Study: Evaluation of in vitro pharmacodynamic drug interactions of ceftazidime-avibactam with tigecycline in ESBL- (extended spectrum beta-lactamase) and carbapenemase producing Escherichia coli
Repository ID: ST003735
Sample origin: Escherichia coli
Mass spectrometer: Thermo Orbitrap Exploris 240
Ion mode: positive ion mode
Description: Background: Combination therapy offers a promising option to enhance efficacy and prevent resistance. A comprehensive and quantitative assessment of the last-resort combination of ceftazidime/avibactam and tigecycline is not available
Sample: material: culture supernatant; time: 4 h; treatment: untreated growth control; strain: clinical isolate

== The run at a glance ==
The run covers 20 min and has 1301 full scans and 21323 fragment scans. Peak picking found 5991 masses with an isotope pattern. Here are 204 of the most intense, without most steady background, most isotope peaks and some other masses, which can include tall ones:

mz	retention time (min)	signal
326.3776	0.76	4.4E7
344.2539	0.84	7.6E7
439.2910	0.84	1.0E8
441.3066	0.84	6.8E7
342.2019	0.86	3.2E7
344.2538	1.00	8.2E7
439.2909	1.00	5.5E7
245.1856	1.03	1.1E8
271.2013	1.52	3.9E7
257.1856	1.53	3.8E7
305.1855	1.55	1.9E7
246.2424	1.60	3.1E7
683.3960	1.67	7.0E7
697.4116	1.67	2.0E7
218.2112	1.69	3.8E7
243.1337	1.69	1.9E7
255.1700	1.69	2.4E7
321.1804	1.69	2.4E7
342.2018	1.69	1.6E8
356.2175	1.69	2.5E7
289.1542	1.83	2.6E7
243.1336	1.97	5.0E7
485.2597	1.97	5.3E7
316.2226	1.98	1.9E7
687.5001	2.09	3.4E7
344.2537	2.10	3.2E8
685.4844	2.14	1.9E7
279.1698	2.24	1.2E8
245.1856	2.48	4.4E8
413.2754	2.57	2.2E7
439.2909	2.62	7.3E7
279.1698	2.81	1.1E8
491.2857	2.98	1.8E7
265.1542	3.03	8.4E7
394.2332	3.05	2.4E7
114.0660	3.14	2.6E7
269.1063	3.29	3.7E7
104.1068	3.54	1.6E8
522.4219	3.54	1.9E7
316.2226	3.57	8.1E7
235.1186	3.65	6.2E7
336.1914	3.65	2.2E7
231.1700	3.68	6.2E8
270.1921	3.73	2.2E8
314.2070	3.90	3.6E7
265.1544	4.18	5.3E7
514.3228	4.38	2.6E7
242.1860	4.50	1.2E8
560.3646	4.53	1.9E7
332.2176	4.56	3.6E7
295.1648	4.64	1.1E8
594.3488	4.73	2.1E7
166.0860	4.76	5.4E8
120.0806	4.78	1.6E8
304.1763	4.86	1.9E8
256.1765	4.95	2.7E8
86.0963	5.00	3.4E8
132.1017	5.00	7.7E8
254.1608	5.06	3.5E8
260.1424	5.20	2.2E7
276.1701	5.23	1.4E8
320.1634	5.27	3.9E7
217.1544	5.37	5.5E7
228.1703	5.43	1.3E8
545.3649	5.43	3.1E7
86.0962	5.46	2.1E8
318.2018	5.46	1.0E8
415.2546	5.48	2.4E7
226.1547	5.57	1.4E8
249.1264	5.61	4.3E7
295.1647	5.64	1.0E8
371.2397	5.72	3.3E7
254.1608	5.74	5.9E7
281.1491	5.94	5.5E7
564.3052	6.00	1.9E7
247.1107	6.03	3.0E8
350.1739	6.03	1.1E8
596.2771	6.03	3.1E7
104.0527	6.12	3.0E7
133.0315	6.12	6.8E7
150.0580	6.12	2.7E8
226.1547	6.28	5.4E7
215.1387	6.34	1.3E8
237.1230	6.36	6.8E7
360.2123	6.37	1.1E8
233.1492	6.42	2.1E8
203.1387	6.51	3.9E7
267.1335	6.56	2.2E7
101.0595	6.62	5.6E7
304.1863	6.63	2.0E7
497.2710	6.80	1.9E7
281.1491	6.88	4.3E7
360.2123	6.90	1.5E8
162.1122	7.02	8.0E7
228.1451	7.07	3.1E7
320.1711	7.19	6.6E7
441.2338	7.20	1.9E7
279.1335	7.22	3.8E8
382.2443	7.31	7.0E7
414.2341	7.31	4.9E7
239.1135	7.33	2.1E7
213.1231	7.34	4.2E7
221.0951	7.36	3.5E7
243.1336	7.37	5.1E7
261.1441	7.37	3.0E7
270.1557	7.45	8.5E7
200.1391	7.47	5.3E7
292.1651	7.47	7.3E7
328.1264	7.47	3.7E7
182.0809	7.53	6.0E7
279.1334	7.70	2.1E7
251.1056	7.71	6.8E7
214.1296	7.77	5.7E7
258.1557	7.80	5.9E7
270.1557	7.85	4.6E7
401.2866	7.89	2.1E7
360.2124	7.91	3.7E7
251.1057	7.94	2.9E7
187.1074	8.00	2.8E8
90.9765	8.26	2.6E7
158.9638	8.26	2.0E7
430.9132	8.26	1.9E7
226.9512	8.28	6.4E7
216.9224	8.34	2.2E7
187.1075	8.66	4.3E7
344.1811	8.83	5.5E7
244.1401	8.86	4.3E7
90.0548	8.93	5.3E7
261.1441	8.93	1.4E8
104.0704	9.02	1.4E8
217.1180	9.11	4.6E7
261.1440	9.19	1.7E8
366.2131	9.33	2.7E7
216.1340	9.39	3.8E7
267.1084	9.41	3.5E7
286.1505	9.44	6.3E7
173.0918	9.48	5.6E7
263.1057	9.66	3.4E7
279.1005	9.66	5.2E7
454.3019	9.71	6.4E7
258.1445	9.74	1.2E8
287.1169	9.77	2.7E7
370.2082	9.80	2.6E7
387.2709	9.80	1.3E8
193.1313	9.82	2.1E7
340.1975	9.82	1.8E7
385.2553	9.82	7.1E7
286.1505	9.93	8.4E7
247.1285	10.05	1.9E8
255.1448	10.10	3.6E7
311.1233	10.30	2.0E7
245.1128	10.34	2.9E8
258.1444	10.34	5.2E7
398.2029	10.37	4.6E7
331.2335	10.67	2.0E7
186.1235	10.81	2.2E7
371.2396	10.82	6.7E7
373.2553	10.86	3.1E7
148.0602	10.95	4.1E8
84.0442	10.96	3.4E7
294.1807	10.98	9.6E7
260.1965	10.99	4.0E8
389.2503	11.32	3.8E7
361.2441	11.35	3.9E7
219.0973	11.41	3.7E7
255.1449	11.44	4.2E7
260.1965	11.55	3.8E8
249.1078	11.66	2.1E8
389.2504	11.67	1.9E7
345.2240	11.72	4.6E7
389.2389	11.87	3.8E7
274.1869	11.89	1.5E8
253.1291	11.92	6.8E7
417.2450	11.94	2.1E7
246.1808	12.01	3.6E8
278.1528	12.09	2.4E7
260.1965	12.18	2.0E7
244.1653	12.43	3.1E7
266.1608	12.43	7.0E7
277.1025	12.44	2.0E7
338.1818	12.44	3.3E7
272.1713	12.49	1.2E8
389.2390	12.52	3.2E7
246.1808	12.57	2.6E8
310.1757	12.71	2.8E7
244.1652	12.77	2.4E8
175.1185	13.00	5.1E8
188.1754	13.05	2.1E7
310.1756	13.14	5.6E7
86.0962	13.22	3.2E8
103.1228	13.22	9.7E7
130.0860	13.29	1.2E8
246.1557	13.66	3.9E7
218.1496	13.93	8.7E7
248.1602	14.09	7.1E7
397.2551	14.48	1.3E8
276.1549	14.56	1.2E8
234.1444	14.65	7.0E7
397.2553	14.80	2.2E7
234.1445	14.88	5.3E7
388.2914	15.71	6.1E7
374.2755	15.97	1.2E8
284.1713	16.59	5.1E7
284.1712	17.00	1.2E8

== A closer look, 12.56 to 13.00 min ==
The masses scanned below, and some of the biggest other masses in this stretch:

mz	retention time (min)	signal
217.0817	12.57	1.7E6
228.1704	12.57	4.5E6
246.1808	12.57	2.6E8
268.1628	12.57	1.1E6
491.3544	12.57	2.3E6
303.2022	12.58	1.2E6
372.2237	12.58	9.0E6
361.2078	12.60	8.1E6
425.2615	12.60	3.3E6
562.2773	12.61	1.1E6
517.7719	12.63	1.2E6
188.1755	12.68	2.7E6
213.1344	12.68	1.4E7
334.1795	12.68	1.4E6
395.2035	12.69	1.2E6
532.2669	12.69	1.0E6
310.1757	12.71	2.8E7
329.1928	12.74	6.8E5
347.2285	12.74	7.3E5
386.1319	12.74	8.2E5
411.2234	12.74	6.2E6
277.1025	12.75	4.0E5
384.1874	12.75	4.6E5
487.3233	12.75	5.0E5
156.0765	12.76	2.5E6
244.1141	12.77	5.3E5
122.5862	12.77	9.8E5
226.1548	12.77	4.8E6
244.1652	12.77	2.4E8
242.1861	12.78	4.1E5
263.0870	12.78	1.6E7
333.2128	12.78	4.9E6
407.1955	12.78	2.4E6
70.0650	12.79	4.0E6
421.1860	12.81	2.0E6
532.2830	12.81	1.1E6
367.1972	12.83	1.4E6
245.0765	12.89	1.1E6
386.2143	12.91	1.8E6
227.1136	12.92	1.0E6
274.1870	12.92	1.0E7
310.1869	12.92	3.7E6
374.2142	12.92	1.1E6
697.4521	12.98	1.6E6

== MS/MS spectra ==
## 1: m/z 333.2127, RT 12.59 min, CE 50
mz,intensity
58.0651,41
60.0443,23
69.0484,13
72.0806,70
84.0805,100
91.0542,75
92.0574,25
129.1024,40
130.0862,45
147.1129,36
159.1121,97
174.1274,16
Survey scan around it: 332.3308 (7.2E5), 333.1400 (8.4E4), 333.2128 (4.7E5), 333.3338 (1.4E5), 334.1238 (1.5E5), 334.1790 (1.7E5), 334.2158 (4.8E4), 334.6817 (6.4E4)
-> Tentatively valylseryllysine, CC(C)C(N)C(=O)NC(CO)C(=O)NC(CCCCN)C(=O)O or a related isomer (C14H28N4O5, [M+H]+). Class: Polypeptides.
Ranked candidates for C14H28N4O5 [M+H]+: valylseryllysine, CC(C)C(N)C(=O)NC(CO)C(=O)NC(CCCCN)C(=O)O (37%) | serylvalyllysine, CC(C)C(NC(=O)C(N)CO)C(=O)NC(CCCCN)C(=O)O (8%) | other (55%)
Peaks: 58.0651: C3H8N+ | 60.0443: C2H6NO+ | 72.0806: C4H10N+ | 84.0805: C5H10N+ | 91.0542: C7H7+ | 129.1024: C6H13N2O+ | 130.0862: C6H12NO2+ | 147.1129: C6H15N2O2+ (C8H14N2O3 lost) | 159.1121: C7H15N2O2+ (C7H14N2O3 lost) | 174.1274: C12H16N+

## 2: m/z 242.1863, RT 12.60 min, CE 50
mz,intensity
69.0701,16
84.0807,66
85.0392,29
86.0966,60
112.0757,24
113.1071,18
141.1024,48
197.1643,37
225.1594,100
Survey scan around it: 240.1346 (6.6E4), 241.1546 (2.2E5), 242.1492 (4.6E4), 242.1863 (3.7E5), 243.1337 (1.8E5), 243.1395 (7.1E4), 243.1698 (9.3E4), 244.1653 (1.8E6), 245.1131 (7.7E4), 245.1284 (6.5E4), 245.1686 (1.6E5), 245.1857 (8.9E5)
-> Likely formula C12H23N3O2 ([M+H]+, ion C12H24N3O2+).
Ranked candidates for C12H23N3O2 [M+H]+: 3-(4-aminobutyl)-6-(2-methylpropyl)piperazine-2,5-dione, CC(C)CC1NC(=O)C(CCCCN)NC1=O (34%) | 3-(4-aminobutyl)-6-[(2S)-butan-2-yl]piperazine-2,5-dione, CCC(C)C1NC(=O)C(CCCCN)NC1=O (in silico) (12%) | other (54%)
Peaks: 69.0701: C5H9+ (C7H15N3O2 lost) | 84.0807: C5H10N+ (C7H14N2O2 lost) | 85.0392: C3H5N2O+ (C9H19NO lost) | 86.0966: C5H12N+ (C7H12N2O2 lost) | 112.0757: C6H10NO+ (C6H14N2O lost) | 113.1071: C6H13N2+ (C6H11NO2 lost) | 141.1024: C7H13N2O+ (C5H11NO lost) | 197.1643: C11H21N2O+ (CH3NO lost) | 225.1594: C12H21N2O2+ (NH3 lost)

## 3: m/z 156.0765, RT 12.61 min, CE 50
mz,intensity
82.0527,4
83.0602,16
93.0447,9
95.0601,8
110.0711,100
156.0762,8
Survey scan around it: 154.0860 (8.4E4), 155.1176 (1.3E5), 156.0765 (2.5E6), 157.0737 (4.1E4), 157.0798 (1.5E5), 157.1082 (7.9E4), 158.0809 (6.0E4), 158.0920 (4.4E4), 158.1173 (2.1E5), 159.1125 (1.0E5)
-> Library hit: histidine; C6H9N3O2; [M+H]+; C(=O)(O)C(N)Cc1cnc[nH]1. Class: Carboxylic acids and derivatives.
Peaks: 83.0602: C4H7N2+ (*Cc1cnc[nH]1) | 93.0447: C5H5N2+ (CH5NO2 lost) | 95.0601: C5H7N2+ (CH3NO2 lost) | 110.0711: C5H8N3+ histidine immonium | 156.0762: precursor

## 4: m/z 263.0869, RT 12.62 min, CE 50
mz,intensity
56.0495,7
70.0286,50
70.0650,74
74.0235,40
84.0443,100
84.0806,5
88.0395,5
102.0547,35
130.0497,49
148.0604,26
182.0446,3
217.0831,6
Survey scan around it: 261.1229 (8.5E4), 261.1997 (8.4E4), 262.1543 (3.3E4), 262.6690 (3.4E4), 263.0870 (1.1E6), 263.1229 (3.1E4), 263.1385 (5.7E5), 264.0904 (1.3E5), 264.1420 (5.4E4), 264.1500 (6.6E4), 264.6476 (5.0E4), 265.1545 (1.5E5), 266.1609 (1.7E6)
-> Likely formula C9H14N2O7 ([M+H]+, ion C9H15N2O7+).
Ranked candidates for C9H14N2O7 [M+H]+: beta-Asp-Glu, NC(CC(=O)NC(CCC(=O)O)C(=O)O)C(=O)O (25%) | Glutamylaspartate, NC(CCC(=O)NC(CC(=O)O)C(=O)O)C(=O)O (7%) | Asp-Glu, NC(CC(=O)O)C(=O)NC(CCC(=O)O)C(=O)O (5%) | NC(CCC(=O)O)C(=O)NC(CC(=O)O)C(=O)O (3%) | other (60%)
Peaks: 56.0495: C3H6N+ | 70.0286: C3H4NO+ (C6H11NO6 lost) | 70.0650: C4H8N+ (C5H7NO7 lost) | 74.0235: C2H4NO2+ (C7H11NO5 lost) | 84.0443: C4H6NO+ (C5H9NO6 lost) | 84.0806: C5H10N+ (C4H5NO7 lost) | 88.0395: C3H6NO2+ (C6H9NO5 lost) | 102.0547: C4H8NO2+ (C5H7NO5 lost) | 130.0497: C5H8NO3+ (C4H7NO4 lost) | 148.0604: C5H10NO4+ (C4H5NO3 lost)

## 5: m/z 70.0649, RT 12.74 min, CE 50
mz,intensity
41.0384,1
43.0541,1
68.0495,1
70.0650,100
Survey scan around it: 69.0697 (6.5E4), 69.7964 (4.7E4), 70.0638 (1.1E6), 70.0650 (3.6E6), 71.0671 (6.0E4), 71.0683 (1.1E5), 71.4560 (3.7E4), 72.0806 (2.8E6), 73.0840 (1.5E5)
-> Composition C4H8N+; not identified further.
Peaks: 41.0384: C3H5+ (CH3N lost) | 43.0541: C3H7+ (HCN lost) | 70.0650: precursor

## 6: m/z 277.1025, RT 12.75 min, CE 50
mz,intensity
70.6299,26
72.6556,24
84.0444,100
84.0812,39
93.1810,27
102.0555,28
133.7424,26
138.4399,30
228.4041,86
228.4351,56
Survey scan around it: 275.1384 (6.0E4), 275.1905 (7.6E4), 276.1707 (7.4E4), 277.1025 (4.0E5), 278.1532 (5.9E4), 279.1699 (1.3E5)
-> Tentatively .gamma.-Glutamyl-L-glutamic Acid, NC(CCC(=O)NC(CCC(=O)O)C(=O)O)C(=O)O or a related isomer (C10H16N2O7, [M+H]+). Much of the strong signal is not assigned to this ion.

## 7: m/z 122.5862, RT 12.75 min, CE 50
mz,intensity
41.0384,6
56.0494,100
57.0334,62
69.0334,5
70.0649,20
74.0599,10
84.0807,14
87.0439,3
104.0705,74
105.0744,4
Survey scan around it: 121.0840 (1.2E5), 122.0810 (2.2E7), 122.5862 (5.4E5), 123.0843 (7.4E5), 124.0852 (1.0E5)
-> No confident match or formula. The spectrum may be mixed.

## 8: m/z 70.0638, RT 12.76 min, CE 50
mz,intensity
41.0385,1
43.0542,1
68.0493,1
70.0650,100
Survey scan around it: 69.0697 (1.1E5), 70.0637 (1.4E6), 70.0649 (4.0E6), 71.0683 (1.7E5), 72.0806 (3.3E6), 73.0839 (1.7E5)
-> Ion formula probably C4H8N+.
Peaks: 41.0385: C3H5+ (CH3N lost) | 43.0542: C3H7+ (HCN lost) | 70.0650: precursor

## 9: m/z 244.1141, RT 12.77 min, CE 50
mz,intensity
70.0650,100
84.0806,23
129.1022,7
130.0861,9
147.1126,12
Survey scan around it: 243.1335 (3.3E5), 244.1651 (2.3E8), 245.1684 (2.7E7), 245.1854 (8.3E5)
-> By mass alone: 130.0861 C6H12NO2+, 84.0806 C5H10N+, 70.0650 C4H8N+. Possible markers: 84.0806 (lysine or pipecolate immonium), 70.0650 (proline immonium). The spectrum may be mixed.

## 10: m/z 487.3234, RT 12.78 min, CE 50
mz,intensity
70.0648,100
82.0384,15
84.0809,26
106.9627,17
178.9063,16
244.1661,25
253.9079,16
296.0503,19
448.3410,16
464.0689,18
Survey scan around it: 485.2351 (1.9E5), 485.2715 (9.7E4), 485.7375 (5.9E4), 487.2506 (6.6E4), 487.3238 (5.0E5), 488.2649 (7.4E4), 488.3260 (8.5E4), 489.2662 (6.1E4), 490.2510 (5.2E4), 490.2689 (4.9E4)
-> Likely formula C11H21N3O3 ([2M+H]+, ion C22H43N6O6+). Class: Carboxylic acids and derivatives. Another ion of the same compound would help confirm this.
Peaks: 70.0648: C4H8N+ | 84.0809: C5H10N+ | 244.1661: C11H22N3O3+

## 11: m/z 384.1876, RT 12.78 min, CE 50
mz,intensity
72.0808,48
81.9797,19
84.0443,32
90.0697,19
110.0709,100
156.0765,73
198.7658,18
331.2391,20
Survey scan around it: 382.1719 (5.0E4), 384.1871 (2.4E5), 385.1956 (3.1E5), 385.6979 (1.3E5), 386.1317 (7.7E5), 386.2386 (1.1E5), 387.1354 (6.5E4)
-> Likely formula C16H25N5O6 ([M+H]+, ion C16H26N5O6+).
Ranked candidates for C16H25N5O6 [M+H]+: CC(C)C(N)C(=O)NC(CCC(=O)O)C(=O)NC(Cc1cnc[nH]1)C(=O)O (13%) | other (87%)
Peaks: 72.0808: C4H10N+ | 84.0443: C4H6NO+ | 110.0709: C5H8N3+ | 156.0765: C6H10N3O2+

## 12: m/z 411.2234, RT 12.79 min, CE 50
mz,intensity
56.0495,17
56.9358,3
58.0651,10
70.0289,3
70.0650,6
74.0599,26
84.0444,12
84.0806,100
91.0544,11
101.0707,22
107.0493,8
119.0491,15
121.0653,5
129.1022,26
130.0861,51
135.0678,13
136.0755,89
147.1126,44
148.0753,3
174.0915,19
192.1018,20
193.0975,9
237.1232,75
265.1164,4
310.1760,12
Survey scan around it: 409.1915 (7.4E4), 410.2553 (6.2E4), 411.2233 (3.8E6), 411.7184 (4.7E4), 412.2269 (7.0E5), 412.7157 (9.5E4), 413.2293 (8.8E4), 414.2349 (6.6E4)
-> Likely Thr-Tyr-Lys, CC(O)C(N)C(=O)NC(Cc1ccc(O)cc1)C(=O)NC(CCCCN)C(=O)O or a close isomer (C19H30N4O6, [M+H]+). Class: Polypeptides.
Peaks: 56.0495: C3H6N+ | 58.0651: C3H8N+ | 70.0650: C4H8N+ | 74.0599: C3H8NO+ | 84.0444: C4H6NO+ | 84.0806: C5H10N+ | 91.0544: C7H7+ | 101.0707: C4H9N2O+ | 107.0493: C7H7O+ | 119.0491: C8H7O+ | 121.0653: C8H9O+ | 129.1022: C6H13N2O+ | 130.0861: C6H12NO2+ | 135.0678: C8H9NO+• | 136.0755: C8H10NO+ | 147.1126: C6H15N2O2+ | 174.0915: C11H12NO+ | 192.1018: C11H14NO2+ | 193.0975: C10H13N2O2+ | 237.1232: C12H17N2O3+ (C7H14N2O3 lost) | 310.1760: C15H24N3O4+ (C4H7NO2 lost)

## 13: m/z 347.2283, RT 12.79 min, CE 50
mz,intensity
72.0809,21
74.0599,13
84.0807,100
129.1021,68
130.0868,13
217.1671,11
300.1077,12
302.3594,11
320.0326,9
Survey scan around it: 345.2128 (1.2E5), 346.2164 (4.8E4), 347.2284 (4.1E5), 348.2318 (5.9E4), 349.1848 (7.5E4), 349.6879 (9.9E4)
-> Tentatively Lys-Leu-Ser, CC(C)CC(NC(=O)C(N)CCCCN)C(=O)NC(CO)C(=O)O or a related isomer (C15H30N4O5, [M+H]+). Class: Polypeptides.
Ranked candidates for C15H30N4O5 [M+H]+: Lys-Leu-Ser, CC(C)CC(NC(=O)C(N)CCCCN)C(=O)NC(CO)C(=O)O (20%) | Lys-Ile-Ser, CCC(C)C(NC(=O)C(N)CCCCN)C(=O)NC(CO)C(=O)O (5%) | other (75%)
Peaks: 72.0809: C4H10N+ | 74.0599: C3H8NO+ | 84.0807: C5H10N+ | 129.1021: C6H13N2O+ | 130.0868: C6H12NO2+

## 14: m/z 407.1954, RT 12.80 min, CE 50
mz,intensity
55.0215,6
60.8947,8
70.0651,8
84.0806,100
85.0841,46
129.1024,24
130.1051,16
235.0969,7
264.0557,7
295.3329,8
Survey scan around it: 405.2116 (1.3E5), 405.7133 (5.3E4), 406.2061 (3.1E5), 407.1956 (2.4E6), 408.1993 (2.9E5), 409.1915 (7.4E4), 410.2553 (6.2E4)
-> Tentatively Lys-Glu-Met, CSCCC(NC(=O)C(CCC(=O)O)NC(=O)C(N)CCCCN)C(=O)O or a related isomer (C16H30N4O6S, [M+H]+). This scan alone may not settle the call.
Peaks: 70.0651: C4H8N+ | 84.0806: C5H10N+ | 129.1024: C6H13N2O+ | 235.0969: C13H15O4+

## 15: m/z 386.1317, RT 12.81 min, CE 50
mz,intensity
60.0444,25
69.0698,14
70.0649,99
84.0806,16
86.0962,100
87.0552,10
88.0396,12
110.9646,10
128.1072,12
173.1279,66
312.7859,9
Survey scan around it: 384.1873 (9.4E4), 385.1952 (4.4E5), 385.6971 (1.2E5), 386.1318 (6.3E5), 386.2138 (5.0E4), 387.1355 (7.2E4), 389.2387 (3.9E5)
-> Likely formula C12H24N3O9P ([M+H]+, ion C12H25N3O9P+).
Ranked candidates for C12H24N3O9P [M+H]+: CC(C)CC(NC(=O)C(N)CO)C(=O)NC(COP(=O)(O)O)C(=O)O (in silico) (7%) | CCC(C)C(NC(=O)C(N)CO)C(=O)NC(COP(=O)(O)O)C(=O)O (in silico) (4%) | other (89%)
Peaks: 60.0444: C2H6NO+ | 69.0698: C5H9+ | 70.0649: C4H8N+ | 84.0806: C5H10N+ | 86.0962: C5H12N+ | 87.0552: C3H7N2O+ | 88.0396: C3H6NO2+ | 128.1072: C7H14NO+ | 173.1279: C8H17N2O2+

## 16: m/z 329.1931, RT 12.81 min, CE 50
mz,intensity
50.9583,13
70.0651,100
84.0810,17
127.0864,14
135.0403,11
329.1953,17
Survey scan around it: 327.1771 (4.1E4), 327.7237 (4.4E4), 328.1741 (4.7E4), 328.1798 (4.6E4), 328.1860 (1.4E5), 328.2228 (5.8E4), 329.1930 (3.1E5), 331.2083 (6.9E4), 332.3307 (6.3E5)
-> Tentatively Pro-Arg-Gly, NC(N)=NCCCC(NC(=O)C1CCCN1)C(=O)NCC(=O)O or a related isomer (C13H24N6O4, [M+H]+). Class: Polypeptides. This scan alone may not settle the call.
Peaks: 70.0651: C4H8N+ | 84.0810: C5H10N+ | 127.0864: C6H11N2O+ | 329.1953: precursor

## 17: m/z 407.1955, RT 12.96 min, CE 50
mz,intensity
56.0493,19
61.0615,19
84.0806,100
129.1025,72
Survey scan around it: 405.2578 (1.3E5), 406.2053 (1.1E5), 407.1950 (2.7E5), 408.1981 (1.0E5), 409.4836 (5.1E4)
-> Tentatively Lys-Glu-Met, CSCCC(NC(=O)C(CCC(=O)O)NC(=O)C(N)CCCCN)C(=O)O or a related isomer (C16H30N4O6S, [M+H]+). This scan alone may not settle the call.
Peaks: 56.0493: C3H6N+ | 84.0806: C5H10N+ | 129.1025: C6H13N2O+

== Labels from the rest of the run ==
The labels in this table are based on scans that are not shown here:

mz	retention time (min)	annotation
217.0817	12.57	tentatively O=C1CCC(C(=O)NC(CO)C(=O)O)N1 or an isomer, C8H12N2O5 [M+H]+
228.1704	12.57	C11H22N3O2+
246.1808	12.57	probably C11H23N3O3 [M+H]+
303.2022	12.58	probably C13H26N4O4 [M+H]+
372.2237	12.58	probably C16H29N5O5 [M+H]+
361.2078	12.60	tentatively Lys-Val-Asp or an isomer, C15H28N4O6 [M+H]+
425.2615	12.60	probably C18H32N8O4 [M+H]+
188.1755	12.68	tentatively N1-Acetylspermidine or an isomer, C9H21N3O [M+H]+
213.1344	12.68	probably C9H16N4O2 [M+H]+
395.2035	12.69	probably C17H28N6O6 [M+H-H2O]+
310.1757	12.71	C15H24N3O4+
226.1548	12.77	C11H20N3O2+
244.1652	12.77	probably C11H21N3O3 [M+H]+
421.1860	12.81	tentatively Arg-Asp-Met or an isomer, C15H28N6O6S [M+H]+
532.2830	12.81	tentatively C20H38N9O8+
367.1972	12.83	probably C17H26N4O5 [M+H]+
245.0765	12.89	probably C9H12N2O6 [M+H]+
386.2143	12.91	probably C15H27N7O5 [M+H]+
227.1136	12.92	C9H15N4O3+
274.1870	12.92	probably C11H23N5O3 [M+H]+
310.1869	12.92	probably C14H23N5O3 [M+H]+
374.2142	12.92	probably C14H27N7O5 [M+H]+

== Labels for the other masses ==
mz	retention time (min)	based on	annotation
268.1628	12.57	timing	probably [M+Na]+ of the molecule that gives 246.1808 (C11H23N3O3)
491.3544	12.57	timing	probably [2M+H]+ of the molecule that gives 246.1808 (C11H23N3O3)
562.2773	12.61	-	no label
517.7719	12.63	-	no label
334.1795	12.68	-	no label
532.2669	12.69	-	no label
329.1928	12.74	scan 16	tentatively Pro-Arg-Gly or an isomer, C13H24N6O4 [M+H]+
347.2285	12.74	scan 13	tentatively Lys-Leu-Ser or an isomer, C15H30N4O5 [M+H]+
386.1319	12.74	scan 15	probably C12H24N3O9P [M+H]+
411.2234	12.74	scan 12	likely Thr-Tyr-Lys or an isomer, C19H30N4O6 [M+H]+
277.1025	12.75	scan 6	tentatively .gamma.-Glutamyl-L-glutamic Acid or an isomer, C10H16N2O7 [M+H]+ (the spectrum may be mixed)
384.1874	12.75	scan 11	probably C16H25N5O6 [M+H]+
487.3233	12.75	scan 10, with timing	probably [2M+H]+ of the molecule that gives 244.1652 (C11H21N3O3)
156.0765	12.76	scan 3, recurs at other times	putatively histidine, C6H9N3O2 [M+H]+ (perhaps background, or a peak's tail)
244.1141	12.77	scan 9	no label
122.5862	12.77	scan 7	no label
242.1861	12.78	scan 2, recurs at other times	probably C12H23N3O2 [M+H]+ (perhaps background, or a peak's tail)
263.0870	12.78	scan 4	probably C9H14N2O7 [M+H]+
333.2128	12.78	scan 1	tentatively valylseryllysine or an isomer, C14H28N4O5 [M+H]+
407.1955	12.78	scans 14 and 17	tentatively Lys-Glu-Met or an isomer, C16H30N4O6S [M+H]+
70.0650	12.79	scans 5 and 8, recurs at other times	C4H8N+ (perhaps background, or a peak's tail)
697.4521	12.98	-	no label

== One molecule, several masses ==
- At 12.57 min, 3 masses probably come from one molecule, C11H23N3O3: 246.1808 [M+H]+, 268.1628 [M+Na]+ and 491.3544 [2M+H]+.
- At 12.77 min, 2 masses probably come from one molecule, C11H21N3O3: 244.1652 [M+H]+ and 487.3233 [2M+H]+.